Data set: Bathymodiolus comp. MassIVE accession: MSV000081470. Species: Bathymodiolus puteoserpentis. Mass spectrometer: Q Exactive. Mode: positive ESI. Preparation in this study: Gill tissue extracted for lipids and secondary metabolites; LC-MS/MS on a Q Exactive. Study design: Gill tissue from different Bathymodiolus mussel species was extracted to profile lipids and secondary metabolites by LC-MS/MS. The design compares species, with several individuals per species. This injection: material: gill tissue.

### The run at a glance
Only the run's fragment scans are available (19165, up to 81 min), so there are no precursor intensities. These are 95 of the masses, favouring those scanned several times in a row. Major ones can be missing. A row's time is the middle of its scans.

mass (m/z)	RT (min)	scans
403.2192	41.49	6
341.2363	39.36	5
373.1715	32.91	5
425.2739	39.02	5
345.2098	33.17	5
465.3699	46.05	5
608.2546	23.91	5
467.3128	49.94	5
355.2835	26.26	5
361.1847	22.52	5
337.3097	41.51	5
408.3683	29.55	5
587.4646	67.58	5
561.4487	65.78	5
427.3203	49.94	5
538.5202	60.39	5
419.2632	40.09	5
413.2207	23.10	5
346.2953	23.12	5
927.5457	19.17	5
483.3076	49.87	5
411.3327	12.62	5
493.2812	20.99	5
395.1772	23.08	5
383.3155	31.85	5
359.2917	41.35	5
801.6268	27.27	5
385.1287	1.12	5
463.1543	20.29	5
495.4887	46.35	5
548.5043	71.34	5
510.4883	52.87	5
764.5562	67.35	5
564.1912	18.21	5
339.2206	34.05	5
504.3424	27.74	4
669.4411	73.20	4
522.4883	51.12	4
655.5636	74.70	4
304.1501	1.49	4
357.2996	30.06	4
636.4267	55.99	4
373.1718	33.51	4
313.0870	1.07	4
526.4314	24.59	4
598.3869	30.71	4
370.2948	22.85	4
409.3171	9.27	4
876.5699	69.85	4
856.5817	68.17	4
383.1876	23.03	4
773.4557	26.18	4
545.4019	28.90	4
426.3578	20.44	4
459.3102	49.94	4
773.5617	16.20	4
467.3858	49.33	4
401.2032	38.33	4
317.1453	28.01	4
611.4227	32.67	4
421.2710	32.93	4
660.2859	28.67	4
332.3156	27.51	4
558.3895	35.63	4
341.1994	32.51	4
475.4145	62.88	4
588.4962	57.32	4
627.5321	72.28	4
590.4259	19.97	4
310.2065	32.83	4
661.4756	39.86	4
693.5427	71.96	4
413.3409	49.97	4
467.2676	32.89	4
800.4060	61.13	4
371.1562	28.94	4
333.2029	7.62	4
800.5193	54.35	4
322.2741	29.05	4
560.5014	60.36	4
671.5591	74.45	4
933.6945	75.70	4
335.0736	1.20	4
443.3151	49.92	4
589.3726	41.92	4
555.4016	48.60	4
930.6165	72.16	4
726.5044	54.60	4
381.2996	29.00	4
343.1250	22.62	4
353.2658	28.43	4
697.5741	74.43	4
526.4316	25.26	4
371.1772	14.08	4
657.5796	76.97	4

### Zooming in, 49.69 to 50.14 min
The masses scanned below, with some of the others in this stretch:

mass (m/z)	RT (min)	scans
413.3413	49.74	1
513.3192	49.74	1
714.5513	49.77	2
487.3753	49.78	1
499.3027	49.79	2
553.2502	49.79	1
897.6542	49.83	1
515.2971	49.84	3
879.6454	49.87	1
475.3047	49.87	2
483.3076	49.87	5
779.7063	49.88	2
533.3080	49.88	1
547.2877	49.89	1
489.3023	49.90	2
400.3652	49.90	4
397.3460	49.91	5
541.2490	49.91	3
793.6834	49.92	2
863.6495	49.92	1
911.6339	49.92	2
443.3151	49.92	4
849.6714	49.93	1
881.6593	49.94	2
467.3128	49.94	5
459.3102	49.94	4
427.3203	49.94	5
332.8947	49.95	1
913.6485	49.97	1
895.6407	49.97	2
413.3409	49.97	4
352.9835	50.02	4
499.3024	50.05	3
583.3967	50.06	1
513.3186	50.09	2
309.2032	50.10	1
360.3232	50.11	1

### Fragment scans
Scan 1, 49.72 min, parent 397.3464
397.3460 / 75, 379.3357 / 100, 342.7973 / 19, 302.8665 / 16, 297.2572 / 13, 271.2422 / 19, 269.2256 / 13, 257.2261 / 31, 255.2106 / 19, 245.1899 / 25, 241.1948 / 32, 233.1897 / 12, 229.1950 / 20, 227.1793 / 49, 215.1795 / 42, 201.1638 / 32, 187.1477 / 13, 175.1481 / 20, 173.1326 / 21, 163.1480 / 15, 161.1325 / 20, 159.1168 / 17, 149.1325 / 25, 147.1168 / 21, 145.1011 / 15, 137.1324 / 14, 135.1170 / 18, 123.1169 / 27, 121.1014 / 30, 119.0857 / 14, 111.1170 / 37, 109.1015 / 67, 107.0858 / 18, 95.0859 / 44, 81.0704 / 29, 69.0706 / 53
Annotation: The ion is C28H45O+. Estimated probability 1.00. Likely class: Steroids and steroid derivatives.
Assigned peaks: m/z 397.3460 precursor | m/z 271.2422 C20H31+ | m/z 255.2106 C19H27+ | m/z 245.1899 C17H25O+ | m/z 229.1950 C17H25+ | m/z 227.1793 C17H23+ | m/z 215.1795 C16H23+ | m/z 201.1638 C15H21+ | m/z 175.1481 C13H19+ | m/z 173.1326 C13H17+ | m/z 163.1480 C12H19+ | m/z 161.1325 C12H17+ | m/z 159.1168 C12H15+ | m/z 149.1325 C11H17+ | m/z 147.1168 C11H15+ | m/z 145.1011 C11H13+ | m/z 137.1324 C10H17+ | m/z 135.1170 C10H15+ | m/z 123.1169 C9H15+ | m/z 121.1014 C9H13+ | m/z 119.0857 C9H11+ | m/z 111.1170 C8H15+ | m/z 109.1015 C8H13+ | m/z 107.0858 C8H11+ | m/z 95.0859 C7H11+ | m/z 81.0704 C6H9+ | m/z 69.0706 C5H9+

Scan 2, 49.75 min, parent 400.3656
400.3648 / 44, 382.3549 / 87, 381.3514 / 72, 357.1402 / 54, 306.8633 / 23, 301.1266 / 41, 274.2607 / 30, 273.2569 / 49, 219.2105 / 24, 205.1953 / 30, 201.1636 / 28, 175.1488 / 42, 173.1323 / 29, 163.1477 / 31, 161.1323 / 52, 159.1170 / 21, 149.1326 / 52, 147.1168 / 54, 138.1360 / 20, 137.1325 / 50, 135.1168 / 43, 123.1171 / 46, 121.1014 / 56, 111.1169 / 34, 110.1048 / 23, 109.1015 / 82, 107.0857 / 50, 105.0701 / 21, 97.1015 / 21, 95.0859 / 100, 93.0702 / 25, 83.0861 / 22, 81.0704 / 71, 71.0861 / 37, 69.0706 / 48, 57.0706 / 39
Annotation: Fragments with one fitting formula: 159.1170 C12H15+, 149.1326 C11H17+, 147.1168 C11H15+, 137.1325 C10H17+, 135.1168 C10H15+, 123.1171 C9H15+, 121.1014 C9H13+, 111.1169 C8H15+, 109.1015 C8H13+, 107.0857 C8H11+, 105.0701 C8H9+, 97.1015 C7H13+, 95.0859 C7H11+, 93.0702 C7H9+, 83.0861 C6H11+, 81.0704 C6H9+, 71.0861 C5H11+, 69.0706 C5H9+.

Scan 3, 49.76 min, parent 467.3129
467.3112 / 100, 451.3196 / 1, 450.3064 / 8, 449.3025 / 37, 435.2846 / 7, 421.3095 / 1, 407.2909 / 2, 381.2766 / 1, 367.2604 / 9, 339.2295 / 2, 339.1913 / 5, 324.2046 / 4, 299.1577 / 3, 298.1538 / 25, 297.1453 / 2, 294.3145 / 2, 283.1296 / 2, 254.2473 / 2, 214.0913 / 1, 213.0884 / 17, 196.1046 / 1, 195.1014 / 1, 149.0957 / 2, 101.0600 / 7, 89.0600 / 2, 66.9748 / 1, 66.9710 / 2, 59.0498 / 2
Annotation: Ranked ion formulas (unconfirmed): C25H43N2O6+, score 0.42. Fragments with one fitting formula: 101.0600 C5H9O2+.

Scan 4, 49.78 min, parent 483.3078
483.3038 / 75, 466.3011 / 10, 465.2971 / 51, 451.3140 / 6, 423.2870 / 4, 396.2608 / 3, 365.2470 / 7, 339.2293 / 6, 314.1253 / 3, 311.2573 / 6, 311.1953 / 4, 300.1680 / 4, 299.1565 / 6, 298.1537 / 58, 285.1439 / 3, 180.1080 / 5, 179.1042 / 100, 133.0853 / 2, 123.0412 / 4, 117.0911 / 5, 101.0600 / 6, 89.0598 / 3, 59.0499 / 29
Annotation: Fragments with one fitting formula: 117.0911 C6H13O2+, 101.0600 C5H9O2+.

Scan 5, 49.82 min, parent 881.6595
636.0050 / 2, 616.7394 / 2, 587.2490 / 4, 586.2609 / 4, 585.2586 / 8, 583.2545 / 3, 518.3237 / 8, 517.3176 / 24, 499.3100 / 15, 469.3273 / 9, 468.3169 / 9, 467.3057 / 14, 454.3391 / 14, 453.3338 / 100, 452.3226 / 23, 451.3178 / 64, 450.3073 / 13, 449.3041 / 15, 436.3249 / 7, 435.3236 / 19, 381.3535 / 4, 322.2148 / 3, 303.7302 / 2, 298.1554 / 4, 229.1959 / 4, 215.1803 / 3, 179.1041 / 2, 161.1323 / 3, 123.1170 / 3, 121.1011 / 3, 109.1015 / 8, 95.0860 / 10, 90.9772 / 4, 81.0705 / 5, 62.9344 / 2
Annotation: Fragments with one fitting formula: 109.1015 C8H13+, 95.0860 C7H11+.

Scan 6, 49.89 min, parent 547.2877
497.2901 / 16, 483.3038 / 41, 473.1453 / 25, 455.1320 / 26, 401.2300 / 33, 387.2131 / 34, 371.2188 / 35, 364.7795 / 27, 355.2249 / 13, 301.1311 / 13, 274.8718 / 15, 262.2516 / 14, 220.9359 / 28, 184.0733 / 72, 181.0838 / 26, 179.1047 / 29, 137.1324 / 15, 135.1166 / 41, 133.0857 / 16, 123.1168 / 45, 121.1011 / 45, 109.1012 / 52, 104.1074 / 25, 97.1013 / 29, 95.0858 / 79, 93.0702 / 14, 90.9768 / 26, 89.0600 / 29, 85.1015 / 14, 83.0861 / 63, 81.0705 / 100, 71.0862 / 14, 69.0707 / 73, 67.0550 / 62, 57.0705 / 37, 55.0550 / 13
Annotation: Precursor loses C6H10O4 to 401.2300. Fragments with one fitting formula: 137.1324 C10H17+, 123.1168 C9H15+, 121.1011 C9H13+, 109.1012 C8H13+, 104.1074 C5H14NO+, 97.1013 C7H13+, 95.0858 C7H11+, 93.0702 C7H9+, 89.0600 C4H9O2+, 85.1015 C6H13+, 83.0861 C6H11+, 81.0705 C6H9+, 71.0862 C5H11+, 67.0550 C5H7+, 57.0705 C4H9+. Possible markers: 104.1074 (choline), 89.0600 (polyethylene glycol unit).

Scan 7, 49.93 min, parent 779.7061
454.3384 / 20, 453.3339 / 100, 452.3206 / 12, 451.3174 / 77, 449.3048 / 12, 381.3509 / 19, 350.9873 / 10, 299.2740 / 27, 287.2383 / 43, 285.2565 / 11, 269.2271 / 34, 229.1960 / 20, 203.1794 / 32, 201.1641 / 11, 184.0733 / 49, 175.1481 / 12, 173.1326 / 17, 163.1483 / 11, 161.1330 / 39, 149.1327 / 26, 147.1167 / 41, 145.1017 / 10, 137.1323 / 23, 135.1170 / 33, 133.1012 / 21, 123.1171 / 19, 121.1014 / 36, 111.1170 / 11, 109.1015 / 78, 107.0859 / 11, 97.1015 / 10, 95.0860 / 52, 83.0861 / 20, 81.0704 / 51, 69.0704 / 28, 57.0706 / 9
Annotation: Fragments with one fitting formula: 173.1326 C13H17+, 163.1483 C12H19+, 161.1330 C12H17+, 149.1327 C11H17+, 145.1017 C11H13+, 135.1170 C10H15+, 133.1012 C10H13+, 123.1171 C9H15+, 121.1014 C9H13+, 111.1170 C8H15+, 109.1015 C8H13+, 107.0859 C8H11+, 97.1015 C7H13+, 95.0860 C7H11+, 83.0861 C6H11+, 81.0704 C6H9+, 69.0704 C5H9+, 57.0706 C4H9+.

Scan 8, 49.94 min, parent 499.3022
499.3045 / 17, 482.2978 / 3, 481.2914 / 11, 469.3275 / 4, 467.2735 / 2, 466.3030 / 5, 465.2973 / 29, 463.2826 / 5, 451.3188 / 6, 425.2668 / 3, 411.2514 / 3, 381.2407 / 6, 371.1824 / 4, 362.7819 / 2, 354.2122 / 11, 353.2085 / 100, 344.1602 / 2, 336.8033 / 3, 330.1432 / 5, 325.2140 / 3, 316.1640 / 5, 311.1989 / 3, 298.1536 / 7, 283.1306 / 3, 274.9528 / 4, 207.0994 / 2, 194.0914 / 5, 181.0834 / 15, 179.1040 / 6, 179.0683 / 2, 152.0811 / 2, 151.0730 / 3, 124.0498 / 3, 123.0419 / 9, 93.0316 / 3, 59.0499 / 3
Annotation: Best ion formula, uncertain: C28H44NaO6+.

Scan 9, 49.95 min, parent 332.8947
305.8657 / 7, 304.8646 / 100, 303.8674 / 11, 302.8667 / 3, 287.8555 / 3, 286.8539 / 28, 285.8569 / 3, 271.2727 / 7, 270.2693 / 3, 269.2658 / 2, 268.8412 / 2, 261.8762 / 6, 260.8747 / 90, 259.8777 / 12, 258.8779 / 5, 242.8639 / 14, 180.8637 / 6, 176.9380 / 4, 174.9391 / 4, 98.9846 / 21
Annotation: Likely inorganic or metal-containing ion. Estimated probability 0.80.

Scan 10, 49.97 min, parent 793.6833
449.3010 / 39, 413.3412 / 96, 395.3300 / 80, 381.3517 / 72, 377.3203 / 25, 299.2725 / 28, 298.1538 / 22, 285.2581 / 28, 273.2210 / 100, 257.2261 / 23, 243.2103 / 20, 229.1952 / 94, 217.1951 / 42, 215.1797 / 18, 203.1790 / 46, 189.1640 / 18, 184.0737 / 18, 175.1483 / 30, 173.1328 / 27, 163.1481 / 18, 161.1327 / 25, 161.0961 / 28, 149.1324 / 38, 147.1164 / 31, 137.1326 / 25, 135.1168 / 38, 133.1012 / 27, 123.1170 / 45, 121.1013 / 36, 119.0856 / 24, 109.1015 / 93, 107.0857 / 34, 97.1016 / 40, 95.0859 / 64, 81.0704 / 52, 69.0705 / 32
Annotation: Fragments with one fitting formula: 173.1328 C13H17+, 161.1327 C12H17+, 161.0961 C11H13O+, 149.1324 C11H17+, 137.1326 C10H17+, 135.1168 C10H15+, 133.1012 C10H13+, 123.1170 C9H15+, 121.1013 C9H13+, 119.0856 C9H11+, 109.1015 C8H13+, 107.0857 C8H11+, 97.1016 C7H13+, 95.0859 C7H11+, 81.0704 C6H9+, 69.0705 C5H9+.

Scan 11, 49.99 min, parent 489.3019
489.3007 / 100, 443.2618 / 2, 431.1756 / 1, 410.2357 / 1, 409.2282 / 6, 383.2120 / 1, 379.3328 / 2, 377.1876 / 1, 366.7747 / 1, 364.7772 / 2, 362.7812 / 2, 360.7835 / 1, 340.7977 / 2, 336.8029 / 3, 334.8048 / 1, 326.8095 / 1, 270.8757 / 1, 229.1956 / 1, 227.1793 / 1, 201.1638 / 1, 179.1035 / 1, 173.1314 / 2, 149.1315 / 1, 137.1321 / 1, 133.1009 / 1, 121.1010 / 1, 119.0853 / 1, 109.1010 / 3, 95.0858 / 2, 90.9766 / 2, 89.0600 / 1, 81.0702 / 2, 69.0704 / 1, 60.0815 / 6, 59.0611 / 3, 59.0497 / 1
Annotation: Precursor loses C2H6O to 443.2618. Fragments with one fitting formula: 109.1010 C8H13+, 95.0858 C7H11+, 89.0600 C4H9O2+, 81.0702 C6H9+, 69.0704 C5H9+, 59.0611 C2H7N2+, 59.0497 C3H7O+.

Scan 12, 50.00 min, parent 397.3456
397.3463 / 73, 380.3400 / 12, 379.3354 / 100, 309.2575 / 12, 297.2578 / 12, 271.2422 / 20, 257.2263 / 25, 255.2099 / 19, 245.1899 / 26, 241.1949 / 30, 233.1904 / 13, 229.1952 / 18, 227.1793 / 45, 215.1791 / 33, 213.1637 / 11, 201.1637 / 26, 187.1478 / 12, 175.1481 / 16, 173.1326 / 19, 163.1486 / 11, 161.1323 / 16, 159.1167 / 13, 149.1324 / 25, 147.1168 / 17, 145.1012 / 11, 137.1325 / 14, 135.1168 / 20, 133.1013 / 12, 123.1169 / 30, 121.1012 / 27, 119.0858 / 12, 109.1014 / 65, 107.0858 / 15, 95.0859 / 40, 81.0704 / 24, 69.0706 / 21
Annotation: The ion is C28H45O+. Estimated probability 1.00.
Assigned peaks: m/z 397.3463 precursor | m/z 297.2578 C22H33+ | m/z 271.2422 C20H31+ | m/z 257.2263 C19H29+ | m/z 245.1899 C17H25O+ | m/z 241.1949 C18H25+ | m/z 233.1904 C16H25O+ | m/z 229.1952 C17H25+ | m/z 227.1793 C17H23+ | m/z 215.1791 C16H23+ | m/z 213.1637 C16H21+ | m/z 201.1637 C15H21+ | m/z 187.1478 C14H19+ | m/z 175.1481 C13H19+ | m/z 173.1326 C13H17+ | m/z 163.1486 C12H19+ | m/z 161.1323 C12H17+ | m/z 159.1167 C12H15+ | m/z 149.1324 C11H17+ | m/z 147.1168 C11H15+ | m/z 145.1012 C11H13+ | m/z 137.1325 C10H17+ | m/z 135.1168 C10H15+ | m/z 133.1013 C10H13+ | m/z 123.1169 C9H15+ | m/z 121.1012 C9H13+ | m/z 119.0858 C9H11+ | m/z 109.1014 C8H13+ | m/z 107.0858 C8H11+ | m/z 95.0859 C7H11+ | m/z 81.0704 C6H9+ | m/z 69.0706 C5H9+

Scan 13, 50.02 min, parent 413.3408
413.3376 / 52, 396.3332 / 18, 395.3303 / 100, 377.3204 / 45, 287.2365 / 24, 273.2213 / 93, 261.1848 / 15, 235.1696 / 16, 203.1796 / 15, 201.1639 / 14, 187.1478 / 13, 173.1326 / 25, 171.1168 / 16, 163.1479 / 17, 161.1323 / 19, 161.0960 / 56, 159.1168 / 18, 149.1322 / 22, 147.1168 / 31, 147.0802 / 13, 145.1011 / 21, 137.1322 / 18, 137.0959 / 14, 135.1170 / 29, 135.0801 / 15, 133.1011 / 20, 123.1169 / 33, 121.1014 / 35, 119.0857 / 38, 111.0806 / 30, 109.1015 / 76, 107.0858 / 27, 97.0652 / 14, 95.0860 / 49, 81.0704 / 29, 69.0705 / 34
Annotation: Precursor loses 2 H2O to 377.3204. Fragments with one fitting formula: 173.1326 C13H17+, 171.1168 C13H15+, 159.1168 C12H15+, 147.1168 C11H15+, 145.1011 C11H13+, 135.1170 C10H15+, 133.1011 C10H13+, 123.1169 C9H15+, 121.1014 C9H13+, 119.0857 C9H11+, 111.0806 C7H11O+, 109.1015 C8H13+, 107.0858 C8H11+, 97.0652 C6H9O+, 95.0860 C7H11+, 81.0704 C6H9+, 69.0705 C5H9+.

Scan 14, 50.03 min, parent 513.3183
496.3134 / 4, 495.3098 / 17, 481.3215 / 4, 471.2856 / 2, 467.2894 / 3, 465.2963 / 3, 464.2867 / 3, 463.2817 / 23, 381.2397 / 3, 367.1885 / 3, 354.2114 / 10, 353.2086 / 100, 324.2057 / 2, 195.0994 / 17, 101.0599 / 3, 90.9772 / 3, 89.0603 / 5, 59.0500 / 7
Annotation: Ion C29H46NaO6+, likely [M+Na]+ of C29H46O6; structure open. Estimated probability 0.87.
Assigned peaks: m/z 495.3098 C29H44NaO5+ loss of H2O | m/z 353.2086 C21H30NaO3+ | m/z 195.0994 C9H16NaO3+ | m/z 59.0500 C3H7O+

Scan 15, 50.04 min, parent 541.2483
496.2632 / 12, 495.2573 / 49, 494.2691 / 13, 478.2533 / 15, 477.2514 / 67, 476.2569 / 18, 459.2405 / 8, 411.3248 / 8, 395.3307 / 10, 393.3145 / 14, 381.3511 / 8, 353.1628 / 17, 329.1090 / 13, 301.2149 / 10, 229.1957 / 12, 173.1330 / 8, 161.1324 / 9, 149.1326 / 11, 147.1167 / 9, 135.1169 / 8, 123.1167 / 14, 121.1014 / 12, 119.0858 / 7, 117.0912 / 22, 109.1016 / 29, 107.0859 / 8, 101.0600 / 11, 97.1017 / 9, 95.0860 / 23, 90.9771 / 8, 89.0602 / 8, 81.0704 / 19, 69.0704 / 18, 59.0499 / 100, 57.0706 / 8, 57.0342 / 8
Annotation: Fragments with one fitting formula: 173.1330 C13H17+, 161.1324 C12H17+, 149.1326 C11H17+, 147.1167 C11H15+, 135.1169 C10H15+, 123.1167 C9H15+, 121.1014 C9H13+, 119.0858 C9H11+, 117.0912 C6H13O2+, 109.1016 C8H13+, 107.0859 C8H11+, 101.0600 C5H9O2+, 97.1017 C7H13+, 95.0860 C7H11+, 89.0602 C4H9O2+, 81.0704 C6H9+, 69.0704 C5H9+, 57.0706 C4H9+, 57.0342 C3H5O+.

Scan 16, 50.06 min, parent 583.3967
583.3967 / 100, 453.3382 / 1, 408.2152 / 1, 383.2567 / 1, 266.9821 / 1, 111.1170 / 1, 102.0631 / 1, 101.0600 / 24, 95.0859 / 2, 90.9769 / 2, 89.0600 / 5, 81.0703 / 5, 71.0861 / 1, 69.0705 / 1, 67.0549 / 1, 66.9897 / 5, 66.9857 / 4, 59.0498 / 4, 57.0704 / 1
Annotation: Ranked ion formulas (unconfirmed): C34H56NaO6+, score 0.18. Fragments with one fitting formula: 101.0600 C5H9O2+, 95.0859 C7H11+, 89.0600 C4H9O2+, 81.0703 C6H9+, 71.0861 C5H11+, 59.0498 C3H7O+. Possible markers: 89.0600 (polyethylene glycol unit).

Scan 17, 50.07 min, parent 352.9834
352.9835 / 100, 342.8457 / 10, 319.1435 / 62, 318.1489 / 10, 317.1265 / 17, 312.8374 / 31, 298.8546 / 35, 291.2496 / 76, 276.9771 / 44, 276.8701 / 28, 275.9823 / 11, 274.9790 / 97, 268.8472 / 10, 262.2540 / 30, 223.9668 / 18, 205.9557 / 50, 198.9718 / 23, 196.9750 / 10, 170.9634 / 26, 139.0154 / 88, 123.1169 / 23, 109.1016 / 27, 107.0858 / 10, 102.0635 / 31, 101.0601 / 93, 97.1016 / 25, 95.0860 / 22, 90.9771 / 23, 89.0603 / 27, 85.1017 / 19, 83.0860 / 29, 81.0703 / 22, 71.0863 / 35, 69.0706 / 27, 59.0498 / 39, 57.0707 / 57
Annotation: Fragments with one fitting formula: 123.1169 C9H15+, 109.1016 C8H13+, 107.0858 C8H11+, 101.0601 C5H9O2+, 97.1016 C7H13+, 95.0860 C7H11+, 89.0603 C4H9O2+, 85.1017 C6H13+, 83.0860 C6H11+, 81.0703 C6H9+, 71.0863 C5H11+, 69.0706 C5H9+, 59.0498 C3H7O+. Possible markers: 89.0603 (polyethylene glycol unit).

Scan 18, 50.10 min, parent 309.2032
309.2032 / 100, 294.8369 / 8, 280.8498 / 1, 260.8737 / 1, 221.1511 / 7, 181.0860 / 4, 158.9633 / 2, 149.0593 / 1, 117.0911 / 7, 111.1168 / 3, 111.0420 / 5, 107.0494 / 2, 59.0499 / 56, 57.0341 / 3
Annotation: [M+Na]+ of C16H30O4; a weak lead is 2,2,4-Trimethyl-1,3-pentadienol diisobutyrate, CC(C)C(=O)OCC(C)(C)C(OC(=O)C(C)C)C(C)C or something close to it. Estimated probability 0.61.
Structure candidates for C16H30O4 [M+Na]+, most likely first: 0.30 2,2,4-Trimethyl-1,3-pentadienol diisobutyrate, CC(C)C(=O)OCC(C)(C)C(OC(=O)C(C)C)C(C)C | 0.70 not listed
Assigned peaks: m/z 309.2032 precursor | m/z 221.1511 C12H22NaO2+ loss of C4H8O2 | m/z 117.0911 C6H13O2+ | m/z 111.1168 C8H15+ | m/z 111.0420 C4H8NaO2+ | m/z 107.0494 C7H7O+ | m/z 59.0499 C3H7O+ | m/z 57.0341 C3H5O+

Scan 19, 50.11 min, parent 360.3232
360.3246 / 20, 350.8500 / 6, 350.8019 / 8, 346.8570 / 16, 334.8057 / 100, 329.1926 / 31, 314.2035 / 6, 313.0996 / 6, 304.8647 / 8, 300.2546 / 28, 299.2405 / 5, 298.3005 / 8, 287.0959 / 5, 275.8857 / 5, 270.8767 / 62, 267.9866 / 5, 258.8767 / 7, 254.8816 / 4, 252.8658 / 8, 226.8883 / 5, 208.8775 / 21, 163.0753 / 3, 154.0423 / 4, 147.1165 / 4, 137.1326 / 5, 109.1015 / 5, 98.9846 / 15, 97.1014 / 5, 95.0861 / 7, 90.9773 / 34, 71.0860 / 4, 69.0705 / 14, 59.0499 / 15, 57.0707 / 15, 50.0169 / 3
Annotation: The ion is C22H43NNaO+. Another ion of the same compound would help confirm this.

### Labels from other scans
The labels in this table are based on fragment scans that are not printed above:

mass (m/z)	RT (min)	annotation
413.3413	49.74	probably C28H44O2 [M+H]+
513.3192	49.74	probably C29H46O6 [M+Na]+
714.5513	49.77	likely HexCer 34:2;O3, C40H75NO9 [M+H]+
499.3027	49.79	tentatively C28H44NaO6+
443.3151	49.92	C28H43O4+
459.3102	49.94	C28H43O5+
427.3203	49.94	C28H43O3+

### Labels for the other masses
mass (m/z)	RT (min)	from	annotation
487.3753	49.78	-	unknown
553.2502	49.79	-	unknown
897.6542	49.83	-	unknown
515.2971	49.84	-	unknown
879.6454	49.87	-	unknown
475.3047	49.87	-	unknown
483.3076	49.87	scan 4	unknown
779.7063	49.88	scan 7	unknown
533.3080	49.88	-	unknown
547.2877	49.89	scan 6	unknown
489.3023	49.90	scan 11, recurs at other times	unknown (perhaps background, or a peak's tail)
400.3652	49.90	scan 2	unknown
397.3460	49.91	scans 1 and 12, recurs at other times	C28H45O+ (perhaps background, or a peak's tail)
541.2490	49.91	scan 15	unknown
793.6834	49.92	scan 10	unknown
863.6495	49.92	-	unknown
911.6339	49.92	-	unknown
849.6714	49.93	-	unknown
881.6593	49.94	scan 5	unknown
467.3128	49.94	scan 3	unknown
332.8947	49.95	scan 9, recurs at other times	probably an inorganic or metal-containing ion (perhaps background, or a peak's tail)
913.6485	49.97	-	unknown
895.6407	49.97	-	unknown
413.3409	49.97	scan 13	unknown
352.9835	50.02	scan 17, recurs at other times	unknown (perhaps background, or a peak's tail)
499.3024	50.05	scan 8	tentatively C28H44NaO6+
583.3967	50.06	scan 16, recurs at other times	unknown (perhaps background, or a peak's tail)
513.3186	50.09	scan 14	probably C29H46O6 [M+Na]+
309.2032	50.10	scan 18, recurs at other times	tentatively 2,2,4-Trimethyl-1,3-pentadienol diisobutyrate or an isomer, C16H30O4 [M+Na]+, usually a lab contaminant (perhaps background, or a peak's tail)
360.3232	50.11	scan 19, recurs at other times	probably C22H43NNaO+ (perhaps background, or a peak's tail)